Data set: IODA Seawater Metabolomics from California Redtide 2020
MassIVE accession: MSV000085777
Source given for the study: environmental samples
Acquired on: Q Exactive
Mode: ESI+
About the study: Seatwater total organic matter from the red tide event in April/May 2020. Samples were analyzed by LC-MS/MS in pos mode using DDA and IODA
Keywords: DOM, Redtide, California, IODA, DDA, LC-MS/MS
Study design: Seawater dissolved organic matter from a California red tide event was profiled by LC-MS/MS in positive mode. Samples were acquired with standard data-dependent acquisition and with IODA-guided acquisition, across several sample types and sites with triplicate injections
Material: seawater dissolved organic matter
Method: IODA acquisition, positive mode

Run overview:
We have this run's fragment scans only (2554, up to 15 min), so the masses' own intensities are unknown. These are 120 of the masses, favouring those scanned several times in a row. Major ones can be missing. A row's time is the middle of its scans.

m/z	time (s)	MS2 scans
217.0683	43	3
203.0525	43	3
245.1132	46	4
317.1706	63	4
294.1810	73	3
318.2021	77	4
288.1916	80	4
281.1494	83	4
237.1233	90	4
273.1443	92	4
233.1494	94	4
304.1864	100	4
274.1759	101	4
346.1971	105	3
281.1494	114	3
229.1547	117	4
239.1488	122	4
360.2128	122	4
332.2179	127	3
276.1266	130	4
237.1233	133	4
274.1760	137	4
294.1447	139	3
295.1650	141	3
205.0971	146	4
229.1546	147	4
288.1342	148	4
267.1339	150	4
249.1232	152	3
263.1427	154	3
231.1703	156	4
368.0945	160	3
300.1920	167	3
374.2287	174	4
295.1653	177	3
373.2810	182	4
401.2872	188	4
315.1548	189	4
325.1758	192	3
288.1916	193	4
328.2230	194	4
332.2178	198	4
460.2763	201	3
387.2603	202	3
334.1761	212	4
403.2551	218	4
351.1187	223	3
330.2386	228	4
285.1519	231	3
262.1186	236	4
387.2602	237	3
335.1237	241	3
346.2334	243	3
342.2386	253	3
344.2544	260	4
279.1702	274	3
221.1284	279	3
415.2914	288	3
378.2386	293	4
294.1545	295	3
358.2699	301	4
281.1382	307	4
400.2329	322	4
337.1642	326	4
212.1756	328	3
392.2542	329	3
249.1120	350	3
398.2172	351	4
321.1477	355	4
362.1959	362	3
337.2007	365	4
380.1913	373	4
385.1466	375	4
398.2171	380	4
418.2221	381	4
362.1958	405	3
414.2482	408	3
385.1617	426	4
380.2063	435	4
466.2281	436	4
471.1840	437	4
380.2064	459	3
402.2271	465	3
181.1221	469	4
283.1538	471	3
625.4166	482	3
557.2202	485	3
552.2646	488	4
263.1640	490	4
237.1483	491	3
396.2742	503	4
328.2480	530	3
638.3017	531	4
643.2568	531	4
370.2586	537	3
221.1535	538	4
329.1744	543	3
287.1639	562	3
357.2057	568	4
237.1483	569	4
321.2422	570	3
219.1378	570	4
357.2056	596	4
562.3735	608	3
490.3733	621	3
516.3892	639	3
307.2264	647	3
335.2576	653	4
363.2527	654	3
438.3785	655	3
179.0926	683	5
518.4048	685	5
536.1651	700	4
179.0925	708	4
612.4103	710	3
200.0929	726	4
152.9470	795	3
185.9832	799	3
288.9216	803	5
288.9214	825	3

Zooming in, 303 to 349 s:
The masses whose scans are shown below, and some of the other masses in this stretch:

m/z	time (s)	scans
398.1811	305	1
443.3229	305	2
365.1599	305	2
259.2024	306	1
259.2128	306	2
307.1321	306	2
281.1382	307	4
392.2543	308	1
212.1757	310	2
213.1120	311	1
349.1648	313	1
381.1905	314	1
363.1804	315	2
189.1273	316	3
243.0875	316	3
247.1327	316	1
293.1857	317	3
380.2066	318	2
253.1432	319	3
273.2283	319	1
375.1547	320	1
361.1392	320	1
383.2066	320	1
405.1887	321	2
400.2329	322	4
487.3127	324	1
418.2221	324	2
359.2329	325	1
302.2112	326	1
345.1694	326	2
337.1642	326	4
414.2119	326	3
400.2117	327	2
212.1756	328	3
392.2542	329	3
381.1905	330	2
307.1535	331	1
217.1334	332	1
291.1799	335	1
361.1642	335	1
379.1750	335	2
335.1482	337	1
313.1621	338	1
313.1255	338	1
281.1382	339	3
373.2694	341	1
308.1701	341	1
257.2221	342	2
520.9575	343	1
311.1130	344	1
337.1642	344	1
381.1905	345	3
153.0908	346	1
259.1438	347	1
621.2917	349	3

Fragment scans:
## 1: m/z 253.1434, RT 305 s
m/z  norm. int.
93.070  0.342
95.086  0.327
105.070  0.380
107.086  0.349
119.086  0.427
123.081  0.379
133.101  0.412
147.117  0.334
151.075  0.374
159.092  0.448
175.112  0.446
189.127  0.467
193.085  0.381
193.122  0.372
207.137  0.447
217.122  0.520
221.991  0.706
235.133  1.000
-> Mass differences fit H2O to 235.133, 2 H2O to 217.122, CH2O2 to 207.137, CH2O2 + H2O to 189.127. Low-mass fragments fit 159.092 C10H11N2+, 147.117 C11H15+, 123.081 C8H11O+, 119.086 C9H11+, 107.086 C8H11+, 105.070 C8H9+, 95.086 C7H11+, 93.070 C7H9+. Possible markers: 159.092 (tryptophan immonium).

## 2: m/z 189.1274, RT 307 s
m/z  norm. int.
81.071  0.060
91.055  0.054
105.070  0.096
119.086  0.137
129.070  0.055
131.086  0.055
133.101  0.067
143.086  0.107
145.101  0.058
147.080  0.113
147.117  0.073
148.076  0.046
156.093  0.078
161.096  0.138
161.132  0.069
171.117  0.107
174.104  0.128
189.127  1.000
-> Mass differences fit H2O to 171.117, C2H4 to 161.096, C3H6 to 147.080, C2H6O to 143.086. Low-mass fragments fit 171.117 C13H15+, 161.132 C12H17+, 147.117 C11H15+, 143.086 C11H11+, 129.070 C10H9+, 119.086 C9H11+, 105.070 C8H9+, 91.055 C7H7+. Possible markers: 91.055 (benzyl or tropylium).

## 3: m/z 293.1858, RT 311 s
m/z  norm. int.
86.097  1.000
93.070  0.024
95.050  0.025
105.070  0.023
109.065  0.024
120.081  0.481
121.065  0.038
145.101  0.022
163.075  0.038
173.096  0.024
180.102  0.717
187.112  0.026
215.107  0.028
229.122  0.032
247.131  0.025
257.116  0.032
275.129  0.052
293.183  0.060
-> [M+H]+ of C16H24N2O3; a weak lead is COC(=O)C(Cc1ccccc1)NC(=O)C(N)CC(C)C or something close to it. (p = 0.68). Likely class: Carboxylic acids and derivatives.
Fragment ions: m/z 293.183 C16H25N2O3+ (precursor) | m/z 180.102 C10H14NO2+ | m/z 120.081 C8H10N+ | m/z 86.097 C5H12N+

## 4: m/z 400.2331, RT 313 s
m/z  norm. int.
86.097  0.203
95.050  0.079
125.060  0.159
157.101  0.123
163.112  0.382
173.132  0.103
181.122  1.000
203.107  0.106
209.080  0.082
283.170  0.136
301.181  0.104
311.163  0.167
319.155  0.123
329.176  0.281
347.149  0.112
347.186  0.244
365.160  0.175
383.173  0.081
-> Best ion formula, uncertain: C20H34NO7+. This scan alone may not settle the call. (p = 0.79).
Fragment ions: m/z 347.186 C20H27O5+ (loss of 2 H2O + NH3) | m/z 329.176 C20H25O4+ | m/z 319.155 C18H23O5+ | m/z 311.163 C20H23O3+ | m/z 301.181 C19H25O3+ | m/z 283.170 C19H23O2+ | m/z 209.080 C11H13O4+ | m/z 203.107 C13H15O2+ | m/z 181.122 C11H17O2+ | m/z 173.132 C13H17+ | m/z 163.112 C11H15O+ | m/z 157.101 C12H13+ | m/z 125.060 C7H9O2+ | m/z 95.050 C6H7O+

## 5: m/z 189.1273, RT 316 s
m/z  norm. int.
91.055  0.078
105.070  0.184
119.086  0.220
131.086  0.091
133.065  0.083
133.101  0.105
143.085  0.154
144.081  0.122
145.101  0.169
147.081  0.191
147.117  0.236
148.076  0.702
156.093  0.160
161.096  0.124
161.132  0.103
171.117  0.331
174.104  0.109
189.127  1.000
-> Ion formula C13H17O+; adduct and structure open. (p = 1.00).
Fragment ions: m/z 189.127 C13H17O+ (precursor) | m/z 174.104 C12H14O+• | m/z 171.117 C13H15+ (loss of H2O) | m/z 161.132 C12H17+ (loss of CO) | m/z 161.096 C11H13O+ (loss of C2H4) | m/z 156.093 C12H12+• | m/z 147.117 C11H15+ (loss of C2H2O) | m/z 147.081 C10H11O+ (loss of C3H6) | m/z 143.085 C11H11+ (loss of C2H6O) | m/z 133.065 C9H9O+ (loss of C4H8) | m/z 119.086 C9H11+ (loss of C4H6O) | m/z 105.070 C8H9+ (loss of C5H8O) | m/z 91.055 C7H7+ (loss of C6H10O)

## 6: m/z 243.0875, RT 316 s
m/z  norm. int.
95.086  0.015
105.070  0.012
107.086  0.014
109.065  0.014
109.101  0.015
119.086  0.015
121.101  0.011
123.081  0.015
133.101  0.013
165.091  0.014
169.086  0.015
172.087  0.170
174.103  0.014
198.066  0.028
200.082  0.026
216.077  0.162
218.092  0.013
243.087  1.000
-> Likely lumichrome, Cc1cc2nc3[nH]c(=O)[nH]c(=O)c3nc2cc1C (C12H10N4O2, [M+H]+). (p = 0.75). Likely class: Pteridines and derivatives.
Fragment ions: m/z 243.087 C12H11N4O2+ (precursor) | m/z 216.077 C11H10N3O2+ (loss of HCN) | m/z 200.082 C11H10N3O+ (loss of HNCO) | m/z 198.066 C11H8N3O+ (loss of CH3NO) | m/z 172.087 C10H10N3+ (loss of C2HNO2) | m/z 119.086 C9H11+ | m/z 105.070 C8H9+
Structure candidates for C12H10N4O2 [M+H]+, most likely first: 75% lumichrome, Cc1cc2nc3[nH]c(=O)[nH]c(=O)c3nc2cc1C | 5% 8,9-dimethyl-1H-pyrimido[5,4-c]cinnoline-2,4-dione, Cc1cc2nnc3c(=O)[nH]c(=O)[nH]c3c2cc1C | 20% none of these

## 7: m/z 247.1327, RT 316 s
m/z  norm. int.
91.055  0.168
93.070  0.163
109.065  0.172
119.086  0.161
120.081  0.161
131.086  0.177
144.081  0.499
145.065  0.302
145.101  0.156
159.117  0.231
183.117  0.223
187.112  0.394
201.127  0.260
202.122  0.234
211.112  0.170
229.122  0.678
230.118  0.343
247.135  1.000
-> Mass differences fit H2O to 229.122, CH2O2 to 201.127, C2H4O2 to 187.112, CH2O2 + H2O to 183.117. Low-mass fragments fit 159.117 C12H15+, 119.086 C9H11+, 109.065 C7H9O+, 93.070 C7H9+, 91.055 C7H7+. Possible markers: 91.055 (benzyl or tropylium).

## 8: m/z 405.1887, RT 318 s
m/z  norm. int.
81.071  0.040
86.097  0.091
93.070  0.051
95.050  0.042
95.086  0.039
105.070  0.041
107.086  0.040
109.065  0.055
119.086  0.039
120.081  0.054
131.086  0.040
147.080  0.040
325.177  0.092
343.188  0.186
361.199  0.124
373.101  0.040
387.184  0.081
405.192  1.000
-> Mass differences fit CO2 to 361.199. Low-mass fragments fit 120.081 C8H10N+, 119.086 C9H11+, 109.065 C7H9O+, 107.086 C8H11+, 105.070 C8H9+, 95.086 C7H11+, 95.050 C6H7O+, 93.070 C7H9+, 86.097 C5H12N+. Possible markers: 120.081 (phenylalanine immonium), 86.097 (leucine or isoleucine immonium).

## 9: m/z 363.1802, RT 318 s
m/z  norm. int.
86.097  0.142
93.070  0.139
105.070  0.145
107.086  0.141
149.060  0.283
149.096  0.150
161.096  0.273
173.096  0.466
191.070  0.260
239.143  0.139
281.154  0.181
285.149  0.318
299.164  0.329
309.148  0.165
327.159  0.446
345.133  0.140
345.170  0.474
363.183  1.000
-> Mass differences fit H2O to 345.170, 2 H2O to 327.159, 3 H2O to 309.148, CH2O2 + H2O to 299.164. Low-mass fragments fit 149.096 C10H13O+, 107.086 C8H11+, 105.070 C8H9+, 93.070 C7H9+, 86.097 C5H12N+. Possible markers: 86.097 (leucine or isoleucine immonium).

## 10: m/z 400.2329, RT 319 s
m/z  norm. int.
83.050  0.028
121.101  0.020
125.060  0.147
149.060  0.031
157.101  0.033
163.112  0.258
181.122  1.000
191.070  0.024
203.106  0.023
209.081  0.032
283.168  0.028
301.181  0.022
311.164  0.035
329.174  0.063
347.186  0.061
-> Best ion formula, uncertain: C20H34NO7+. This scan alone may not settle the call. (p = 0.74).
Fragment ions: m/z 347.186 C20H27O5+ (loss of 2 H2O + NH3) | m/z 329.174 C20H25O4+ | m/z 181.122 C11H17O2+ | m/z 163.112 C11H15O+ | m/z 125.060 C7H9O2+

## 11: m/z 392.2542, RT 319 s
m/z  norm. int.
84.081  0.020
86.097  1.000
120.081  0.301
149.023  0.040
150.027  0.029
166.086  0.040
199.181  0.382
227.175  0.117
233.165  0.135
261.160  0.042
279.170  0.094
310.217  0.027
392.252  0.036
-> [M+H]+ of C21H33N3O4; a weak lead is Leu-Leu-Phe, CC(C)CC(N)C(=O)NC(CC(C)C)C(=O)NC(Cc1ccccc1)C(=O)O or something close to it. (p = 0.52). Likely class: Polypeptides.
Fragment ions: m/z 392.252 C21H34N3O4+ (precursor) | m/z 279.170 C15H23N2O3+ | m/z 261.160 C15H21N2O2+ | m/z 233.165 C14H21N2O+ | m/z 227.175 C12H23N2O2+ | m/z 199.181 C11H23N2O+ | m/z 166.086 C9H12NO2+ | m/z 120.081 C8H10N+ | m/z 86.097 C5H12N+
Structure candidates for C21H33N3O4 [M+H]+, most likely first: 21% Leu-Leu-Phe, CC(C)CC(N)C(=O)NC(CC(C)C)C(=O)NC(Cc1ccccc1)C(=O)O | 5% Ile-Leu-Phe, CCC(C)C(N)C(=O)NC(CC(C)C)C(=O)NC(Cc1ccccc1)C(=O)O | 5% Leu-Ile-Phe, CCC(C)C(NC(=O)C(N)CC(C)C)C(=O)NC(Cc1ccccc1)C(=O)O | 4% Ile-Ile-Phe, CCC(C)C(N)C(=O)NC(C(=O)NC(Cc1ccccc1)C(=O)O)C(C)CC | 65% none of these

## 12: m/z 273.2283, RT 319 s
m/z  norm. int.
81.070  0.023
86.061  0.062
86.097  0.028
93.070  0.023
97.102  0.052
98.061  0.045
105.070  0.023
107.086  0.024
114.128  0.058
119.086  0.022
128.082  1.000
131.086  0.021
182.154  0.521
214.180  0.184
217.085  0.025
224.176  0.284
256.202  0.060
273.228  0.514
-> C13H29N4O2+; most likely C13H28N4O2 as [M+H]+. No structure assigned. (p = 0.92).
Fragment ions: m/z 273.228 C13H29N4O2+ (precursor) | m/z 256.202 C13H26N3O2+ (loss of NH3) | m/z 224.176 C12H22N3O+ | m/z 214.180 C12H24NO2+ (loss of CH5N3) | m/z 182.154 C11H20NO+ (loss of C2H9N3O) | m/z 128.082 C5H10N3O+ | m/z 114.128 C7H16N+ | m/z 98.061 C5H8NO+ | m/z 97.102 C7H13+ | m/z 86.061 C4H8NO+
Structure candidates for C13H28N4O2 [M+H]+, most likely first: 21% 3-carbamimidamido-N-(2-methoxyheptyl)-2-methylpropanamide, CCCCCC(CNC(=O)C(C)CNC(=N)N)OC | 17% CCCCCC(CNC(=O)C(C)CNC=NN)OC | 62% none of these

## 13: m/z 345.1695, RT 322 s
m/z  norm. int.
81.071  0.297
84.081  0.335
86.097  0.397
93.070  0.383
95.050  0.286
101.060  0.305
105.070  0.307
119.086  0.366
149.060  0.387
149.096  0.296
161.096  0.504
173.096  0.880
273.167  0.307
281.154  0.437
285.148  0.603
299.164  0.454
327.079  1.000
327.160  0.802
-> Mass differences fit H2O to 327.160, CH2O2 to 299.164, C2H4O2 to 285.148, CH2O2 + H2O to 281.154. Low-mass fragments fit 149.096 C10H13O+, 119.086 C9H11+, 105.070 C8H9+, 101.060 C5H9O2+, 95.050 C6H7O+, 93.070 C7H9+, 84.081 C5H10N+. Possible markers: 84.081 (lysine or pipecolate immonium).

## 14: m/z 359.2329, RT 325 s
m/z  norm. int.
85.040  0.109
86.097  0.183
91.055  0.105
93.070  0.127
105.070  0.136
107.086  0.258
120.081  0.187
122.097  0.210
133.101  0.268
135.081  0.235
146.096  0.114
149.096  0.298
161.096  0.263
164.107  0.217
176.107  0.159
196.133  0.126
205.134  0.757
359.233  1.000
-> C21H31N2O3+; most likely C21H30N2O3 as [M+H]+. No structure assigned. (p = 0.82).
Fragment ions: m/z 359.233 C21H31N2O3+ (precursor) | m/z 205.134 C12H17N2O+ | m/z 196.133 C11H18NO2+ | m/z 176.107 C11H14NO+ | m/z 164.107 C10H14NO+ | m/z 161.096 C11H13O+ | m/z 149.096 C10H13O+ | m/z 146.096 C10H12N+ | m/z 122.097 C8H12N+ | m/z 120.081 C8H10N+ | m/z 107.086 C8H11+ | m/z 105.070 C8H9+ | m/z 93.070 C7H9+ | m/z 91.055 C7H7+ | m/z 86.097 C5H12N+ | m/z 85.040 C3H5N2O+

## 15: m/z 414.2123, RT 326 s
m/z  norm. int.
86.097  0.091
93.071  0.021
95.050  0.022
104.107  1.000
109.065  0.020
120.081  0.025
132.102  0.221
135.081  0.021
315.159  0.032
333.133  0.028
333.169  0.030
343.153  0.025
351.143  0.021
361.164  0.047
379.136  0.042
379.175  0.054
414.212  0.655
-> Best ion formula, uncertain: C20H32NO8+. This ion alone may not settle the call. (p = 0.55).
Fragment ions: m/z 414.212 C20H32NO8+ (precursor) | m/z 379.175 C20H27O7+ (loss of H2O + NH3) | m/z 361.164 C20H25O6+ (loss of 2 H2O + NH3) | m/z 132.102 C6H14NO2+ | m/z 104.107 C5H14NO+ | m/z 86.097 C5H12N+

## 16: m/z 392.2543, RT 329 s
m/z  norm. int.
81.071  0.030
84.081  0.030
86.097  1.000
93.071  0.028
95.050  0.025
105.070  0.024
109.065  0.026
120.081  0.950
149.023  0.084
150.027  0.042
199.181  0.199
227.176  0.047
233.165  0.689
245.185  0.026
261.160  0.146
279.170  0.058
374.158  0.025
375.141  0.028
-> [M+H]+ of C21H33N3O4; a weak lead is Phe-Leu-Ile, CCC(C)C(NC(=O)C(CC(C)C)NC(=O)C(N)Cc1ccccc1)C(=O)O or something close to it. (p = 0.52). Likely class: Polypeptides.
Fragment ions: m/z 279.170 C15H23N2O3+ | m/z 261.160 C15H21N2O2+ | m/z 233.165 C14H21N2O+ | m/z 227.176 C12H23N2O2+ | m/z 199.181 C11H23N2O+ | m/z 149.023 C8H5O3+ | m/z 120.081 C8H10N+ | m/z 86.097 C5H12N+

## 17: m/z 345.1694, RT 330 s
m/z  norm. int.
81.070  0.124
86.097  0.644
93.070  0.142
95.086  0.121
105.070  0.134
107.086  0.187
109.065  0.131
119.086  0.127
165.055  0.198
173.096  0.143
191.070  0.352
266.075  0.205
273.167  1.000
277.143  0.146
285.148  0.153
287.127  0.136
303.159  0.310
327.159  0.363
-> Mass differences fit H2O to 327.159, C2H2O to 303.159, C2H4O2 to 285.148. Low-mass fragments fit 119.086 C9H11+, 109.065 C7H9O+, 107.086 C8H11+, 105.070 C8H9+, 95.086 C7H11+, 93.070 C7H9+, 86.097 C5H12N+, 81.070 C6H9+. Possible markers: 86.097 (leucine or isoleucine immonium).

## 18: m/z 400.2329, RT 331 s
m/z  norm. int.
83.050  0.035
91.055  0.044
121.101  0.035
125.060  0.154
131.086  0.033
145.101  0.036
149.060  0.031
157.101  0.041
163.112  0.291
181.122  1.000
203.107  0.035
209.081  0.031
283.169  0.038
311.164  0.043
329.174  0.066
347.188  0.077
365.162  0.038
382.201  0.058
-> C20H34NO7+; most likely C20H30O7 as [M+NH4]+. No structure assigned. This scan alone may not settle the call. (p = 0.84).
Fragment ions: m/z 329.174 C20H25O4+ | m/z 311.164 C20H23O3+ | m/z 181.122 C11H17O2+ | m/z 163.112 C11H15O+ | m/z 157.101 C12H13+ | m/z 125.060 C7H9O2+ | m/z 91.055 C7H7+

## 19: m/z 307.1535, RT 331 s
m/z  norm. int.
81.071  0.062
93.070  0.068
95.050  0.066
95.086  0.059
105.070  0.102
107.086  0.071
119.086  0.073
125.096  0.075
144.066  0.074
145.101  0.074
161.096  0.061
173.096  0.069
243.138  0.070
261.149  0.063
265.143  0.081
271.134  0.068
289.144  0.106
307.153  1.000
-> C17H23O5+; most likely C17H22O5 as [M+H]+. No structure assigned. (p = 0.85).
Fragment ions: m/z 307.153 C17H23O5+ (precursor) | m/z 289.144 C17H21O4+ (loss of H2O) | m/z 271.134 C17H19O3+ (loss of 2 H2O) | m/z 265.143 C15H21O4+ (loss of C2H2O) | m/z 261.149 C16H21O3+ (loss of CH2O2) | m/z 243.138 C16H19O2+ (loss of CH2O2 + H2O) | m/z 173.096 C12H13O+ | m/z 161.096 C11H13O+ | m/z 125.096 C8H13O+ | m/z 119.086 C9H11+ | m/z 107.086 C8H11+ | m/z 105.070 C8H9+ | m/z 95.086 C7H11+ | m/z 95.050 C6H7O+ | m/z 93.070 C7H9+ | m/z 81.071 C6H9+
Structure candidates for C17H22O5 [M+H]+, most likely first: 39% Tenulin, CC1CC2OC(=O)C3(C)C2C(OC3(C)O)C2(C)C(=O)C=CC12 | 7% Arnicolide A, CC(=O)OC1C2C(CC(C)C3C=CC(=O)C31C)OC(=O)C2C | 4% CC1CCC2C(=C3CC3)C(=O)OC3OC4(C)CCC1C32OO4 | 50% none of these

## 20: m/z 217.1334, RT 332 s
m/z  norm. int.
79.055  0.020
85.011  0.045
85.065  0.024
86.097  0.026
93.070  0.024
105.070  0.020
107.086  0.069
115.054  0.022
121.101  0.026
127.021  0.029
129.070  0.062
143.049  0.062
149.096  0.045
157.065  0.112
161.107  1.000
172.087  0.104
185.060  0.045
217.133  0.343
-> Ion formula C13H17N2O+; adduct and structure open. (p = 0.95).
Fragment ions: m/z 217.133 C13H17N2O+ (precursor) | m/z 161.107 C10H13N2+ (loss of C3H4O) | m/z 157.065 C11H9O+ (loss of C2H8N2) | m/z 149.096 C10H13O+ (loss of C3H4N2) | m/z 143.049 C10H7O+ (loss of C3H10N2) | m/z 129.070 C10H9+ (loss of C3H8N2O) | m/z 107.086 C8H11+

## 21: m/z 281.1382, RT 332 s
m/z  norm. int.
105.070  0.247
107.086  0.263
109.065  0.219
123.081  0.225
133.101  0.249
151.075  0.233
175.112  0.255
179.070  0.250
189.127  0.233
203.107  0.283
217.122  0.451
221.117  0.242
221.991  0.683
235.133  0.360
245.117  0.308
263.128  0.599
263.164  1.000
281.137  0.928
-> C15H21O5+; most likely C15H20O5 as [M+H]+. No structure assigned. (p = 0.84).
Fragment ions: m/z 281.137 C15H21O5+ (precursor) | m/z 263.128 C15H19O4+ (loss of H2O) | m/z 245.117 C15H17O3+ (loss of 2 H2O) | m/z 235.133 C14H19O3+ (loss of CH2O2) | m/z 221.117 C13H17O3+ (loss of C2H4O2) | m/z 217.122 C14H17O2+ (loss of CH2O2 + H2O) | m/z 203.107 C13H15O2+ (loss of C2H6O3) | m/z 189.127 C13H17O+ (loss of C2H4O4) | m/z 179.070 C10H11O3+ | m/z 175.112 C12H15O+ | m/z 151.075 C9H11O2+ | m/z 123.081 C8H11O+ | m/z 109.065 C7H9O+ | m/z 107.086 C8H11+ | m/z 105.070 C8H9+

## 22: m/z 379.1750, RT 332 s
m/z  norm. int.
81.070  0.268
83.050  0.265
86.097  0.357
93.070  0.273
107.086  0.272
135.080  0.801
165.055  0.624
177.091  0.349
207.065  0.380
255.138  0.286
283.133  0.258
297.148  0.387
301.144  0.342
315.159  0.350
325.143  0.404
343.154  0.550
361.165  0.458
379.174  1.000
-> Mass differences fit H2O to 361.165, 2 H2O to 343.154, 3 H2O to 325.143, CH2O2 + H2O to 315.159. Low-mass fragments fit 107.086 C8H11+, 93.070 C7H9+, 86.097 C5H12N+, 81.070 C6H9+. Possible markers: 86.097 (leucine or isoleucine immonium).

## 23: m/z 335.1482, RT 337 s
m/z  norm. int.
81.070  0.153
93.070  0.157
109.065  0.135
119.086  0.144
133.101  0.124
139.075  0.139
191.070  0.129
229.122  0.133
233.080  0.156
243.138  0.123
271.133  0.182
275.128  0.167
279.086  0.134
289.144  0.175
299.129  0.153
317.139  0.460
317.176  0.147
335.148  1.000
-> Ion formula C18H23O6+; adduct and structure open. (p = 0.92).
Fragment ions: m/z 335.148 C18H23O6+ (precursor) | m/z 317.139 C18H21O5+ (loss of H2O) | m/z 299.129 C18H19O4+ (loss of 2 H2O) | m/z 289.144 C17H21O4+ (loss of CH2O2) | m/z 279.086 C14H15O6+ (loss of C4H8) | m/z 275.128 C16H19O4+ (loss of C2H4O2) | m/z 271.133 C17H19O3+ (loss of CH2O2 + H2O) | m/z 243.138 C16H19O2+ (loss of C2H4O4) | m/z 233.080 C13H13O4+ | m/z 229.122 C15H17O2+ | m/z 191.070 C11H11O3+ | m/z 139.075 C8H11O2+ | m/z 119.086 C9H11+ | m/z 109.065 C7H9O+ | m/z 93.070 C7H9+ | m/z 81.070 C6H9+

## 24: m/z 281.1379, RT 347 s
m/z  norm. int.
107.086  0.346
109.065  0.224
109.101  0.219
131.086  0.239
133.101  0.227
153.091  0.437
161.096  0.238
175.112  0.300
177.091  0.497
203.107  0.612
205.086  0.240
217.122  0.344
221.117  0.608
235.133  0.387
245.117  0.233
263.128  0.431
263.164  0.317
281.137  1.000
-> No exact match. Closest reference: Dihydroartemisinin, CC1CCC2C(C)C(O)OC3OC4(C)CCC1C32OO4 ([M+H-2H2O]+ 249.1485), shifted by +31.9898 (+O2). That gives C15H21O5+. The formula is firmer than the structure.
Fragment ions: m/z 281.137 C15H21O5+ (precursor) | m/z 263.128 C15H19O4+ (loss of H2O) | m/z 245.117 C15H17O3+ (loss of 2 H2O) | m/z 235.133 C14H19O3+ (loss of CH2O2) | m/z 221.117 C13H17O3+ (loss of C2H4O2) | m/z 217.122 C14H17O2+ (loss of CH2O2 + H2O) | m/z 205.086 C12H13O3+ (loss of C3H8O2) | m/z 203.107 C13H15O2+ (loss of C2H6O3) | m/z 177.091 C11H13O2+ | m/z 175.112 C12H15O+ | m/z 161.096 C11H13O+ | m/z 153.091 C9H13O2+ | m/z 109.065 C7H9O+ | m/z 107.086 C8H11+

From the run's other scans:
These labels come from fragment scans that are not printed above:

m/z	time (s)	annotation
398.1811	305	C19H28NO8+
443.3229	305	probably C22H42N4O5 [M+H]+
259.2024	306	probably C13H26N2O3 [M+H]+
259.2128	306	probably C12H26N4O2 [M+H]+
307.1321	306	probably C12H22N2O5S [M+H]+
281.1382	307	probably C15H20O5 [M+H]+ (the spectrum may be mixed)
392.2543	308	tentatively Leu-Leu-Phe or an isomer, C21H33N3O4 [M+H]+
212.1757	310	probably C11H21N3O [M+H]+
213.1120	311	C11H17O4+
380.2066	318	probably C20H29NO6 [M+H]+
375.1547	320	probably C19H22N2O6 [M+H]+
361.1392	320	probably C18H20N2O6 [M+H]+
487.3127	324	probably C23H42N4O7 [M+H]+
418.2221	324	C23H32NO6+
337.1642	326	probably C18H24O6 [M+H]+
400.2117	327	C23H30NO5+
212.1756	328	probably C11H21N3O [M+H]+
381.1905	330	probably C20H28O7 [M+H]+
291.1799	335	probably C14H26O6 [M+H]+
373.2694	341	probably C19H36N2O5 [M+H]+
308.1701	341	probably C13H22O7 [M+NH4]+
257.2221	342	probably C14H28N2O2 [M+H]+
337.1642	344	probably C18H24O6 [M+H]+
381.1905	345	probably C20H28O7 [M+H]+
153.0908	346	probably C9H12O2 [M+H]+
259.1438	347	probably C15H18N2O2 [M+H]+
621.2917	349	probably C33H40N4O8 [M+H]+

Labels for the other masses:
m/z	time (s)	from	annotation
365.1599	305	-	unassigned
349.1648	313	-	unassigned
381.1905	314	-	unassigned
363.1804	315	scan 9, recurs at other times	unassigned (perhaps background, or a peak's tail)
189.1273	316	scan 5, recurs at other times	C13H17O+ (perhaps background, or a peak's tail)
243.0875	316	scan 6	likely lumichrome, C12H10N4O2 [M+H]+
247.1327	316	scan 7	unassigned
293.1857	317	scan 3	tentatively COC(=O)C(Cc1ccccc1)NC(=O)C(N)CC(C)C or an isomer, C16H24N2O3 [M+H]+
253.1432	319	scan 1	unassigned
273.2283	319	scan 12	probably C13H28N4O2 [M+H]+
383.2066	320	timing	probably [M+H]+ of the molecule that gives 400.2329 (C20H30O7)
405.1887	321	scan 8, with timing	probably [M+Na]+ of the molecule that gives 400.2329 (C20H30O7)
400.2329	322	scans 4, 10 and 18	probably C20H30O7 [M+NH4]+
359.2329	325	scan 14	probably C21H30N2O3 [M+H]+
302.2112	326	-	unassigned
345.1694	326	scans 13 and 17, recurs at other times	unassigned (perhaps background, or a peak's tail)
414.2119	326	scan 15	tentatively C20H32NO8+
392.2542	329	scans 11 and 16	tentatively Leu-Leu-Phe or an isomer, C21H33N3O4 [M+H]+
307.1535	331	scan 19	probably C17H22O5 [M+H]+
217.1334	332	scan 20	C13H17N2O+
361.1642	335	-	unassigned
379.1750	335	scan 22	unassigned
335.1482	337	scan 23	C18H23O6+
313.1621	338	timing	probably [M+Na]+ of the molecule that gives 291.1799 (C14H26O6)
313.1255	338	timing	probably [M+Na]+ of the molecule that gives 308.1701 (C13H22O7)
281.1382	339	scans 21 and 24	probably C15H20O5 [M+H]+
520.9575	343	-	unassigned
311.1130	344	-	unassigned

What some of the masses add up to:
- At 322 s, 3 masses probably come from one molecule, C20H30O7: 400.2329 [M+NH4]+, 383.2066 [M+H]+ and 405.1887 [M+Na]+.
- At 335 s, 2 masses probably come from one molecule, C14H26O6: 291.1799 [M+H]+ and 313.1621 [M+Na]+.
- At 341 s, 2 masses probably come from one molecule, C13H22O7: 308.1701 [M+NH4]+ and 313.1255 [M+Na]+.